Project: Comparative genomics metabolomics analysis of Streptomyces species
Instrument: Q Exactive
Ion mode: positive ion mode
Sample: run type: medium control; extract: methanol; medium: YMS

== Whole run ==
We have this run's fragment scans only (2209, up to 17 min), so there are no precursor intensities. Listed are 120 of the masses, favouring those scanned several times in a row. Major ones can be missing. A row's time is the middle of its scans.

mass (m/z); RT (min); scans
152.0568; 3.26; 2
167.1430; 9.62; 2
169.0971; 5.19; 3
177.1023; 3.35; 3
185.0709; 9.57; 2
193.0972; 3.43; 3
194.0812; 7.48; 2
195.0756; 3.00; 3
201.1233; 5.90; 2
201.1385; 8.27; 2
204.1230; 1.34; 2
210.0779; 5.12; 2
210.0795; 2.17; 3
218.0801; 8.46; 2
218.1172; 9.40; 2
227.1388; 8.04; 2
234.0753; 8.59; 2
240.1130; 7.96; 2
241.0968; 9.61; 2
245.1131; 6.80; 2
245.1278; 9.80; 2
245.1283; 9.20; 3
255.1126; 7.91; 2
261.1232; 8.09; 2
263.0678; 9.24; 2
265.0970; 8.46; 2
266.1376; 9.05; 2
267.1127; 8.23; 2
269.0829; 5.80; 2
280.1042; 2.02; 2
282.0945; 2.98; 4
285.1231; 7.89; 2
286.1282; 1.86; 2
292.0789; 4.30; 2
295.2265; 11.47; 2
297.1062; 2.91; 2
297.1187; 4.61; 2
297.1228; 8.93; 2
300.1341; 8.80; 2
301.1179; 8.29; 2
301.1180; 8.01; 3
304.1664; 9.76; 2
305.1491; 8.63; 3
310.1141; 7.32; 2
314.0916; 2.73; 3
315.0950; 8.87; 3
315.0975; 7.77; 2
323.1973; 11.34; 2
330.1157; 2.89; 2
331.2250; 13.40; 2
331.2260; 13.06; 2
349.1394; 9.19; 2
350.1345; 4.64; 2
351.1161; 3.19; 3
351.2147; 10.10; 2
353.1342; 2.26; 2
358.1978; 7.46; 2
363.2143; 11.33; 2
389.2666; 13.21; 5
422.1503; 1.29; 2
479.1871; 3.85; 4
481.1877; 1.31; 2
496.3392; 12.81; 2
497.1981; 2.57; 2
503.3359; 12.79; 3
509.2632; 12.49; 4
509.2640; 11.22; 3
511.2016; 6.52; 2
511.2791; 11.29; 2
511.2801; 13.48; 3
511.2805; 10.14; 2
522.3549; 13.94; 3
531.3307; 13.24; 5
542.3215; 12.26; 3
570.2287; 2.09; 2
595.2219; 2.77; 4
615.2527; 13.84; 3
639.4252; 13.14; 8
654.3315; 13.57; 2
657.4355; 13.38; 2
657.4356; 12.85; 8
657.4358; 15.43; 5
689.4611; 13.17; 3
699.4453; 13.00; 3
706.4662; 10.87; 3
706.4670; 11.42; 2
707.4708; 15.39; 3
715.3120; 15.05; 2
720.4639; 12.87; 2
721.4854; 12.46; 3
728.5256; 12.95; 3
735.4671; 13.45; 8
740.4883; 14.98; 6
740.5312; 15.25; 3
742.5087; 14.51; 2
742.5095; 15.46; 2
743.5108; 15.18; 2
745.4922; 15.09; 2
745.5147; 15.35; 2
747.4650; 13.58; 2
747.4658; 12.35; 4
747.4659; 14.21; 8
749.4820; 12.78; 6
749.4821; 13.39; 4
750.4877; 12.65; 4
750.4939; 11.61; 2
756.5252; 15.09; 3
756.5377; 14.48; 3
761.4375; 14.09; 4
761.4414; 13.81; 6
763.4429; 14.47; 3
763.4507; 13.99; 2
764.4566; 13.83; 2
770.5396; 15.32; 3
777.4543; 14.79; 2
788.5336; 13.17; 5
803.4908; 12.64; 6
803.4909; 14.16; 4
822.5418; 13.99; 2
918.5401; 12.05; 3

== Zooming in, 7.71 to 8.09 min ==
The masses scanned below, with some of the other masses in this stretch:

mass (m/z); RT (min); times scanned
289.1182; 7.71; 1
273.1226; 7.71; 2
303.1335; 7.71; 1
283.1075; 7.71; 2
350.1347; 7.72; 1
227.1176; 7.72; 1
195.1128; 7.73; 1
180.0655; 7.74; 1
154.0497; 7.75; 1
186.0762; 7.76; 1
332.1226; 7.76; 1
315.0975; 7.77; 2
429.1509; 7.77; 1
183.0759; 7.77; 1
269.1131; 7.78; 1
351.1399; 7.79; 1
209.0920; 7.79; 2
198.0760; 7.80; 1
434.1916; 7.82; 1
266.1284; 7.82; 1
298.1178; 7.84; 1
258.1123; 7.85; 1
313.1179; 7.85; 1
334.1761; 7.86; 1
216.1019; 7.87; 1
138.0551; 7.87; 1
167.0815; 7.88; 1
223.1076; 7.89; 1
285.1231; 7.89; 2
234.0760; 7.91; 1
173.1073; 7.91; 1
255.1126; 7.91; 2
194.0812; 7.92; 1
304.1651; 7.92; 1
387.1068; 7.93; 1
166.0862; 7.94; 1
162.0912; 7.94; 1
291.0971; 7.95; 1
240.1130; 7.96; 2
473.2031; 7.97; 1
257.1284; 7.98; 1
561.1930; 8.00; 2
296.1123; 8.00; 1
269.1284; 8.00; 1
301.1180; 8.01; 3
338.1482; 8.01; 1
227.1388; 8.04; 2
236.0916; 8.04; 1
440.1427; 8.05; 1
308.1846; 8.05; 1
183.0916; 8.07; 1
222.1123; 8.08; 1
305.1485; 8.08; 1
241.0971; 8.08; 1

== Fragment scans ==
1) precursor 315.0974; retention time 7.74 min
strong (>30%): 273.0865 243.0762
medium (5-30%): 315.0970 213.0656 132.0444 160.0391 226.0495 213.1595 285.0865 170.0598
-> C16H15N2O5+; most likely C16H14N2O5 as [M+H]+. No structure assigned.
Peak assignments:
- 132.0444 = C8H6NO+
- 160.0391 = C9H6NO2+
- 170.0598 = C11H8NO+
- 213.0656 = C12H9N2O2+
- 226.0495 = C13H8NO3+ (loss of C3H7NO2)
- 243.0762 = C13H11N2O3+ (loss of C3H4O2)
- 273.0865 = C14H13N2O4+ (loss of C2H2O)
- 285.0865 = C15H13N2O4+ (loss of CH2O)
- 315.0970 = C16H15N2O5+ precursor

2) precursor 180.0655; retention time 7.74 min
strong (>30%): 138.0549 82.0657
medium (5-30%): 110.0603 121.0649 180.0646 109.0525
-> C9H10NO3+; most likely C9H9NO3 as [M+H]+. No structure assigned.
Structure candidates for C9H9NO3 [M+H]+, most likely first:
- N-(4-hydroxyphenyl)-2-oxopropanamide, CC(=O)C(=O)Nc1ccc(O)cc1 (20%)
- N-(3-formyl-4-hydroxyphenyl)acetamide, CC(=O)Nc1ccc(O)c(C=O)c1 (3%)
- not listed (77%)
Peak assignments:
- 82.0657 = C5H8N+ (loss of C4H2O3)
- 110.0603 = C6H8NO+ (loss of C3H2O2)
- 121.0649 = C8H9O+ (loss of CHNO2)
- 138.0549 = C7H8NO2+ (loss of C2H2O)
- 180.0646 = C9H10NO3+ precursor

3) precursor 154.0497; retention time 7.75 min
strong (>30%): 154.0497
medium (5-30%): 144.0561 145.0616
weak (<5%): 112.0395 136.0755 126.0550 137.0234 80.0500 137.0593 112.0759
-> Ion formula C7H8NO3+; adduct and structure open.

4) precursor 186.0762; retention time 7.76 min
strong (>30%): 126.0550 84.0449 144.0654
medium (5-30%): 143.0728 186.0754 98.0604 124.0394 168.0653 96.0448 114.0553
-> Ion formula C8H12NO4+; adduct and structure open.
Peak assignments:
- 84.0449 = C4H6NO+
- 96.0448 = C5H6NO+ (loss of C3H6O3)
- 98.0604 = C5H8NO+ (loss of C3H4O3)
- 114.0553 = C5H8NO2+ (loss of C3H4O2)
- 124.0394 = C6H6NO2+ (loss of C2H6O2)
- 126.0550 = C6H8NO2+ (loss of C2H4O2)
- 144.0654 = C6H10NO3+ (loss of C2H2O)
- 168.0653 = C8H10NO3+ (loss of H2O)
- 186.0754 = C8H12NO4+ precursor

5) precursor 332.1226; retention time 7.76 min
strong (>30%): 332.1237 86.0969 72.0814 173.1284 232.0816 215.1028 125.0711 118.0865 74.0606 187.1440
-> By mass alone: 173.1284 C8H17N2O2+, 125.0711 C6H9N2O+, 118.0865 C5H12NO2+, 86.0969 C5H12N+.

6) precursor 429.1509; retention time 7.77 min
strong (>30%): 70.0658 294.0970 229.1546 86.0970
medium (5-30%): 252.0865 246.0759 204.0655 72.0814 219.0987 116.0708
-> By mass alone: 116.0708 C5H10NO2+, 86.0970 C5H12N+.

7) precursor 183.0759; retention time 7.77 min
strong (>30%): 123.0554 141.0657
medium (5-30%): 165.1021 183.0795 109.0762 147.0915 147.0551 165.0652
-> C8H11N2O3+; most likely C8H10N2O3 as [M+H]+. No structure assigned.
Peak assignments:
- 109.0762 = C6H9N2+ (loss of C2H2O3)
- 123.0554 = C6H7N2O+ (loss of C2H4O2)
- 141.0657 = C6H9N2O2+ (loss of C2H2O)
- 147.0551 = C8H7N2O+ (loss of 2 H2O)
- 165.0652 = C8H9N2O2+ (loss of H2O)

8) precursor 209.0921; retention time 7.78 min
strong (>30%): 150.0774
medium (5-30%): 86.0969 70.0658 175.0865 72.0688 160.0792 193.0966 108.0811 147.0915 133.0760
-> Tentative composition C10H13N2O3+.

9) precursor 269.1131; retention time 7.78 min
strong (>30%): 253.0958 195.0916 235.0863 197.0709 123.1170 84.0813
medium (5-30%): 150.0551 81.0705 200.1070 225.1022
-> By mass alone: 123.1170 C9H15+, 84.0813 C5H10N+.

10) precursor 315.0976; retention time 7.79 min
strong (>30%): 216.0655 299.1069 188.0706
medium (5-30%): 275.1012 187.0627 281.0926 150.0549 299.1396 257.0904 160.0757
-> C16H15N2O5+; most likely C16H14N2O5 as [M+H]+. No structure assigned. This scan alone may not settle the call.
Peak assignments:
- 150.0549 = C8H8NO2+
- 160.0757 = C10H10NO+
- 187.0627 = C11H9NO2+•
- 188.0706 = C11H10NO2+
- 216.0655 = C12H10NO3+ (loss of C4H5NO2)

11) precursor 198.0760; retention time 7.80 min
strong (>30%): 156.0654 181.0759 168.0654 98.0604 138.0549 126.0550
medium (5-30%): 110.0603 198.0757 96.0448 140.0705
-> Ion formula C9H12NO4+; adduct and structure open.
Peak assignments:
- 96.0448 = C5H6NO+
- 98.0604 = C5H8NO+
- 110.0603 = C6H8NO+ (loss of C3H4O3)
- 126.0550 = C6H8NO2+ (loss of C3H4O2)
- 138.0549 = C7H8NO2+ (loss of C2H4O2)
- 140.0705 = C7H10NO2+ (loss of C2H2O2)
- 156.0654 = C7H10NO3+ (loss of C2H2O)
- 168.0654 = C8H10NO3+ (loss of CH2O)
- 198.0757 = C9H12NO4+ precursor

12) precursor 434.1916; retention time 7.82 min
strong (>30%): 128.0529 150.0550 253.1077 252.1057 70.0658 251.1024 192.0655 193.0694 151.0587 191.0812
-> No annotation.

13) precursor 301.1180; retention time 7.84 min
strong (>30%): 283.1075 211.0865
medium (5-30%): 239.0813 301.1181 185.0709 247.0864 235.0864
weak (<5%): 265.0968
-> [M+H]+ of C16H16N2O4; best candidate, uncertain: 3,4,5-trihydroxy-1-(9H-pyrido[3,4-b]indol-1-yl)pentan-1-one, O=C(CC(O)C(O)CO)c1nccc2c1[nH]c1ccccc12. Likely class: Harmala alkaloids.
Structure candidates for C16H16N2O4 [M+H]+, most likely first:
- 3,4,5-trihydroxy-1-(9H-pyrido[3,4-b]indol-1-yl)pentan-1-one, O=C(CC(O)C(O)CO)c1nccc2c1[nH]c1ccccc12 (64%)
- 3,4,5-trihydroxy-2-(9H-pyrido[3,4-b]indol-1-yl)pentanal, O=CC(c1nccc2c1[nH]c1ccccc12)C(O)C(O)CO (3%)
- not listed (33%)
Peak assignments:
- 185.0709 = C11H9N2O+
- 211.0865 = C13H11N2O+ (loss of C3H6O3)
- 235.0864 = C15H11N2O+
- 239.0813 = C14H11N2O2+ (loss of C2H6O2)
- 247.0864 = C16H11N2O+ (loss of 3 H2O)
- 265.0968 = C16H13N2O2+ (loss of 2 H2O)
- 283.1075 = C16H15N2O3+ (loss of H2O)
- 301.1181 = C16H17N2O4+ precursor

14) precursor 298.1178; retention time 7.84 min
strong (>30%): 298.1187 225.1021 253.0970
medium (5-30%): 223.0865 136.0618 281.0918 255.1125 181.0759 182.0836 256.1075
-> C16H16N3O3+; most likely C16H15N3O3 as [M+H]+. No structure assigned.
Peak assignments:
- 181.0759 = C12H9N2+
- 223.0865 = C14H11N2O+ (loss of C2H5NO2)
- 225.1021 = C14H13N2O+ (loss of C2H3NO2)
- 253.0970 = C15H13N2O2+ (loss of CH3NO)
- 255.1125 = C15H15N2O2+ (loss of HNCO)
- 256.1075 = C14H14N3O2+ (loss of C2H2O)
- 281.0918 = C16H13N2O3+ (loss of NH3)
- 298.1187 = C16H16N3O3+ precursor

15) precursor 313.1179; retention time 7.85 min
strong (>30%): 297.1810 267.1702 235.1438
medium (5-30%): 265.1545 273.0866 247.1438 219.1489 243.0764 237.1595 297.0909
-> Ion formula C17H17N2O4+; adduct and structure open. This scan alone may not settle the call. Some main peaks are unassigned, so the spectrum may be mixed.

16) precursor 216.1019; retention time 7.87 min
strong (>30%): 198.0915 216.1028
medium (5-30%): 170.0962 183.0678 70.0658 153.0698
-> C13H14NO2+; most likely C13H13NO2 as [M+H]+. No structure assigned.
Peak assignments:
- 70.0658 = C4H8N+
- 153.0698 = C12H9+ (loss of CH5NO2)
- 170.0962 = C12H12N+ (loss of CH2O2)
- 183.0678 = C12H9NO+•
- 198.0915 = C13H12NO+ (loss of H2O)
- 216.1028 = C13H14NO2+ precursor

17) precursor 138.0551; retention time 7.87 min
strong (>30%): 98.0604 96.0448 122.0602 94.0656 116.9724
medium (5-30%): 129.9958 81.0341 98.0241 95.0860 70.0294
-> Ion formula C7H8NO2+; adduct and structure open.
Peak assignments:
- 70.0294 = C3H4NO+ (loss of C4H4O)
- 81.0341 = C5H5O+ (loss of C2H3NO)
- 94.0656 = C6H8N+ (loss of CO2)
- 96.0448 = C5H6NO+ (loss of C2H2O)
- 98.0241 = C4H4NO2+ (loss of C3H4)

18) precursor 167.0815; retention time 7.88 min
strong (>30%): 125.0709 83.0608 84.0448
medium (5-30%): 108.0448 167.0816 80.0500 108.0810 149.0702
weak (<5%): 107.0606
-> Ion formula C8H11N2O2+; adduct and structure open.
Peak assignments:
- 80.0500 = C5H6N+ (loss of C3H5NO2)
- 83.0608 = C4H7N2+ (loss of C4H4O2)
- 84.0448 = C4H6NO+ (loss of C4H5NO)
- 107.0606 = C6H7N2+ (loss of C2H4O2)
- 108.0448 = C6H6NO+ (loss of C2H5NO)
- 108.0810 = C7H10N+ (loss of CHNO2)
- 125.0709 = C6H9N2O+ (loss of C2H2O)
- 149.0702 = C8H9N2O+ (loss of H2O)
- 167.0816 = C8H11N2O2+ precursor

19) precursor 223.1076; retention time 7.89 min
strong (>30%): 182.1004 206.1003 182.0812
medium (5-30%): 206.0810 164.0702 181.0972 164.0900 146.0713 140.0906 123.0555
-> Tentative composition C11H15N2O3+. Some main peaks are unassigned, so the spectrum may be mixed.

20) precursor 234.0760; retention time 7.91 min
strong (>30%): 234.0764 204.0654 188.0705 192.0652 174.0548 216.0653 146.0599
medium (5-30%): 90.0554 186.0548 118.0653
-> Ion formula C12H12NO4+; adduct and structure open.
Peak assignments:
- 118.0653 = C8H8N+
- 146.0599 = C9H8NO+ (loss of C3H4O3)
- 174.0548 = C10H8NO2+ (loss of C2H4O2)
- 186.0548 = C11H8NO2+ (loss of CH4O2)
- 188.0705 = C11H10NO2+ (loss of CH2O2)
- 192.0652 = C10H10NO3+ (loss of C2H2O)
- 204.0654 = C11H10NO3+ (loss of CH2O)
- 216.0653 = C12H10NO3+ (loss of H2O)
- 234.0764 = C12H12NO4+ precursor

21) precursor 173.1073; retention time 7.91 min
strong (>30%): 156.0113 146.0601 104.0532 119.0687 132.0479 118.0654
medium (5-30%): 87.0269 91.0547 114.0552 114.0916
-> Tentative composition C11H13N2+. May be an in-source fragment. Some main peaks are unassigned, so the spectrum may be mixed.

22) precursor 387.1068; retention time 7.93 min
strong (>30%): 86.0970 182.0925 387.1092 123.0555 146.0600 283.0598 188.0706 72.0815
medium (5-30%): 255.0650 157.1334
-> Losses from the precursor: C5H8O4 to 255.0650. By mass alone: 157.1334 C8H17N2O+, 123.0555 C6H7N2O+, 86.0970 C5H12N+.

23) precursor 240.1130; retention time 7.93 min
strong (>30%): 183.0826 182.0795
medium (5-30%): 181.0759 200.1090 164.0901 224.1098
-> Ion formula C14H14N3O+; adduct and structure open. Another ion of the same compound would help confirm this. Some main peaks are unassigned, so the spectrum may be mixed.

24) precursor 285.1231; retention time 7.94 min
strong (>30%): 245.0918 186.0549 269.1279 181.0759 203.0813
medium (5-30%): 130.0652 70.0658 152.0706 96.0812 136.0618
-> C16H17N2O3+; most likely C16H16N2O3 as [M+H]+. No structure assigned. This scan alone may not settle the call.
Peak assignments:
- 70.0658 = C4H8N+
- 96.0812 = C6H10N+
- 130.0652 = C9H8N+
- 152.0706 = C8H10NO2+
- 181.0759 = C12H9N2+
- 186.0549 = C11H8NO2+ (loss of C5H9NO)
- 203.0813 = C11H11N2O2+ (loss of C5H6O)
- 245.0918 = C13H13N2O3+ (loss of C3H4)

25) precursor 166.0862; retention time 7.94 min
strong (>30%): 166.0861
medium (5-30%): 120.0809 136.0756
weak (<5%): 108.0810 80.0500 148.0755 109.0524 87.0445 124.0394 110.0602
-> Ion formula C9H12NO2+; adduct and structure open.
Peak assignments:
- 80.0500 = C5H6N+ (loss of C4H6O2)
- 87.0445 = C4H7O2+ (loss of C5H5N)
- 108.0810 = C7H10N+ (loss of C2H2O2)
- 109.0524 = C6H7NO+•
- 110.0602 = C6H8NO+ (loss of C3H4O)
- 120.0809 = C8H10N+ (loss of CH2O2)
- 124.0394 = C6H6NO2+ (loss of C3H6)
- 136.0756 = C8H10NO+ (loss of CH2O)
- 148.0755 = C9H10NO+ (loss of H2O)
- 166.0861 = C9H12NO2+ precursor

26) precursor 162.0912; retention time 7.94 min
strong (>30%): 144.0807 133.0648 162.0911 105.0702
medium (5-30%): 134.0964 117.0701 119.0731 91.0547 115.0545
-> Ion formula C10H12NO+; adduct and structure open.
Peak assignments:
- 91.0547 = C7H7+ (loss of C3H5NO)
- 105.0702 = C8H9+ (loss of C2H3NO)
- 115.0545 = C9H7+ (loss of CH5NO)
- 117.0701 = C9H9+ (loss of CH3NO)
- 133.0648 = C9H9O+ (loss of CH3N)
- 134.0964 = C9H12N+ (loss of CO)
- 144.0807 = C10H10N+ (loss of H2O)
- 162.0911 = C10H12NO+ precursor

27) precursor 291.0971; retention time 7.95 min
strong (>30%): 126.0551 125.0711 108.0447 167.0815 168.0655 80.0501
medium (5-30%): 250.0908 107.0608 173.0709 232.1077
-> Tentative composition C14H15N2O5+. The call may need more than this one scan.
Structure candidates for C14H14N2O5 [M+H]+, most likely first:
- Malonyltryptophan, O=C(O)CC(=O)NC(Cc1c[nH]c2ccccc12)C(=O)O (12%)
- not listed (88%)
Peak assignments:
- 80.0501 = C5H6N+
- 107.0608 = C6H7N2+
- 108.0447 = C6H6NO+
- 125.0711 = C6H9N2O+
- 126.0551 = C6H8NO2+
- 167.0815 = C8H11N2O2+
- 168.0655 = C8H10NO3+
- 173.0709 = C10H9N2O+

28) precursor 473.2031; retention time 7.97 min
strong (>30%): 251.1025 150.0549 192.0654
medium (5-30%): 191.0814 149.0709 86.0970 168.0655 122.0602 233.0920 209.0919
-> Candidate ion formulas, none certain: C23H29N4O7+ 0.21. By mass alone: 168.0655 C8H10NO3+, 149.0709 C8H9N2O+, 122.0602 C7H8NO+, 86.0970 C5H12N+.

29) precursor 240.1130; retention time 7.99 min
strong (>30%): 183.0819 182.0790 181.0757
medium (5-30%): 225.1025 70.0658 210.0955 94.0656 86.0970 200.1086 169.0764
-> Tentative composition C14H14N3O+. Another ion of the same compound would help confirm this.

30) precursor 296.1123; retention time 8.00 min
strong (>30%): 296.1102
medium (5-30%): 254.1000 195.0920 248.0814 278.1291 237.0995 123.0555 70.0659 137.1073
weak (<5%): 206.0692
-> By mass alone: 137.1073 C8H13N2+, 123.0555 C6H7N2O+.

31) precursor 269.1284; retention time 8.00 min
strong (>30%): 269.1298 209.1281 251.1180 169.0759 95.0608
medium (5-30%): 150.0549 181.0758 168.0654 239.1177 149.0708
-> Tentative composition C16H17N2O2+. The call may need more than this one scan.
Peak assignments:
- 95.0608 = C5H7N2+
- 149.0708 = C8H9N2O+
- 150.0549 = C8H8NO2+
- 169.0759 = C11H9N2+
- 181.0758 = C12H9N2+ (loss of C4H8O2)
- 239.1177 = C15H15N2O+ (loss of CH2O)
- 251.1180 = C16H15N2O+ (loss of H2O)
- 269.1298 = C16H17N2O2+ precursor

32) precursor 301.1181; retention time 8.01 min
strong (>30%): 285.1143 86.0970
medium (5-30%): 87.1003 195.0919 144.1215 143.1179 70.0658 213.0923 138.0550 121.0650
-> Tentative composition C16H17N2O4+. This scan alone may not settle the call.

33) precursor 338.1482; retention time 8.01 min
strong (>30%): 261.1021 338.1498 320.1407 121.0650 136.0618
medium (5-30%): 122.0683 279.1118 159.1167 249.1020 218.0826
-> By mass alone: 159.1167 C12H15+, 136.0618 C5H6N5+, 121.0650 C8H9O+.

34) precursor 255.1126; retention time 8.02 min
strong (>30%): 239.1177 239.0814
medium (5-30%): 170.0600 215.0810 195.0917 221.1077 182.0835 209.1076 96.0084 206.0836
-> Tentative composition C15H15N2O2+.
Peak assignments:
- 96.0084 = C4H2NO2+
- 170.0600 = C11H8NO+ (loss of C4H7NO)
- 182.0835 = C12H10N2+•
- 195.0917 = C13H11N2+ (loss of C2H4O2)
- 206.0836 = C14H10N2+•
- 209.1076 = C14H13N2+ (loss of CH2O2)
- 215.0810 = C12H11N2O2+ (loss of C3H4)
- 239.0814 = C14H11N2O2+ (loss of CH4)

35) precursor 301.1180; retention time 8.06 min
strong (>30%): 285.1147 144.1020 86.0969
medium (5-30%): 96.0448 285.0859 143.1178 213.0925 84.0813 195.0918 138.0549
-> Tentative composition C16H17N2O4+. This scan alone may not settle the call.

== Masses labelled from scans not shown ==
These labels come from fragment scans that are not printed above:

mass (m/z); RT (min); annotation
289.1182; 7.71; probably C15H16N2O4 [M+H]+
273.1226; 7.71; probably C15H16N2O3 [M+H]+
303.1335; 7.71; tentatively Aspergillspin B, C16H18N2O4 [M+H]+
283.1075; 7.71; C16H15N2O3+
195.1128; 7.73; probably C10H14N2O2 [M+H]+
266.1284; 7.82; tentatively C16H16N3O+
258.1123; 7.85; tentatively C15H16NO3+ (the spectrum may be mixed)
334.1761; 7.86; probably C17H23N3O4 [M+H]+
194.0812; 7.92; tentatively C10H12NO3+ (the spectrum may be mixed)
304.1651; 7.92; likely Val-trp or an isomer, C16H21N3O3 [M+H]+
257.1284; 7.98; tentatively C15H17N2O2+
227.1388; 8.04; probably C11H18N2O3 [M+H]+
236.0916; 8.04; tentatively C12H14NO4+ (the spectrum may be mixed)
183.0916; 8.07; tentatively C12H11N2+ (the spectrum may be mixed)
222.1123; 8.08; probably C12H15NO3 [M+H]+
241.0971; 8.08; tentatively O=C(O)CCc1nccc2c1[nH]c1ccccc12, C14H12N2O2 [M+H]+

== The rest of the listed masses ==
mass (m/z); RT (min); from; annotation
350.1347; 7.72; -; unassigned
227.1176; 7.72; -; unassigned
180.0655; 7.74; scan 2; probably C9H9NO3 [M+H]+
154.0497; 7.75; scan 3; probably C7H8NO3+
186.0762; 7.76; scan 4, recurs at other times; C8H12NO4+ (perhaps background, or a peak's tail)
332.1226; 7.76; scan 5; unassigned
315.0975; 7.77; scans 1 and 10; probably C16H14N2O5 [M+H]+
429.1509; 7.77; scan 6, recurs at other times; unassigned (perhaps background, or a peak's tail)
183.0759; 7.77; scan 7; probably C8H10N2O3 [M+H]+
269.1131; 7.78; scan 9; unassigned
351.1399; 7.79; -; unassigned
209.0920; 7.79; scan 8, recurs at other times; tentatively C10H13N2O3+ (perhaps background, or a peak's tail)
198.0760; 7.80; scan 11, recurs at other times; C9H12NO4+ (perhaps background, or a peak's tail)
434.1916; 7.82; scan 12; unassigned
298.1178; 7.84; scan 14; probably C16H15N3O3 [M+H]+
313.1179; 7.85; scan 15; probably C17H17N2O4+ (the spectrum may be mixed)
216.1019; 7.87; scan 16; probably C13H13NO2 [M+H]+
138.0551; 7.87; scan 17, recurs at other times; C7H8NO2+ (perhaps background, or a peak's tail)
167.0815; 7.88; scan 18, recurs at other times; C8H11N2O2+ (perhaps background, or a peak's tail)
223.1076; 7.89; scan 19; tentatively C11H15N2O3+ (the spectrum may be mixed)
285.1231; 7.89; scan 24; probably C16H16N2O3 [M+H]+
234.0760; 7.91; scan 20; C12H12NO4+
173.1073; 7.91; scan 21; tentatively C11H13N2+ (the spectrum may be mixed)
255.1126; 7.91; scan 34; tentatively C15H15N2O2+
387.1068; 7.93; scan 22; unassigned
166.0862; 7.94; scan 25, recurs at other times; C9H12NO2+ (perhaps background, or a peak's tail)
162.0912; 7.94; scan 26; C10H12NO+
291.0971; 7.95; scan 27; tentatively C14H15N2O5+
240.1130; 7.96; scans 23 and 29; probably C14H14N3O+ (the spectrum may be mixed)
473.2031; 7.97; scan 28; unassigned
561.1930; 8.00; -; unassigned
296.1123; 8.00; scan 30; unassigned
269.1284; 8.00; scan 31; tentatively C16H17N2O2+
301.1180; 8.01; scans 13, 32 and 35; tentatively 3,4,5-trihydroxy-1-(9H-pyrido[3,4-b]indol-1-yl)pentan-1-one, C16H16N2O4 [M+H]+
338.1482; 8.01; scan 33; unassigned
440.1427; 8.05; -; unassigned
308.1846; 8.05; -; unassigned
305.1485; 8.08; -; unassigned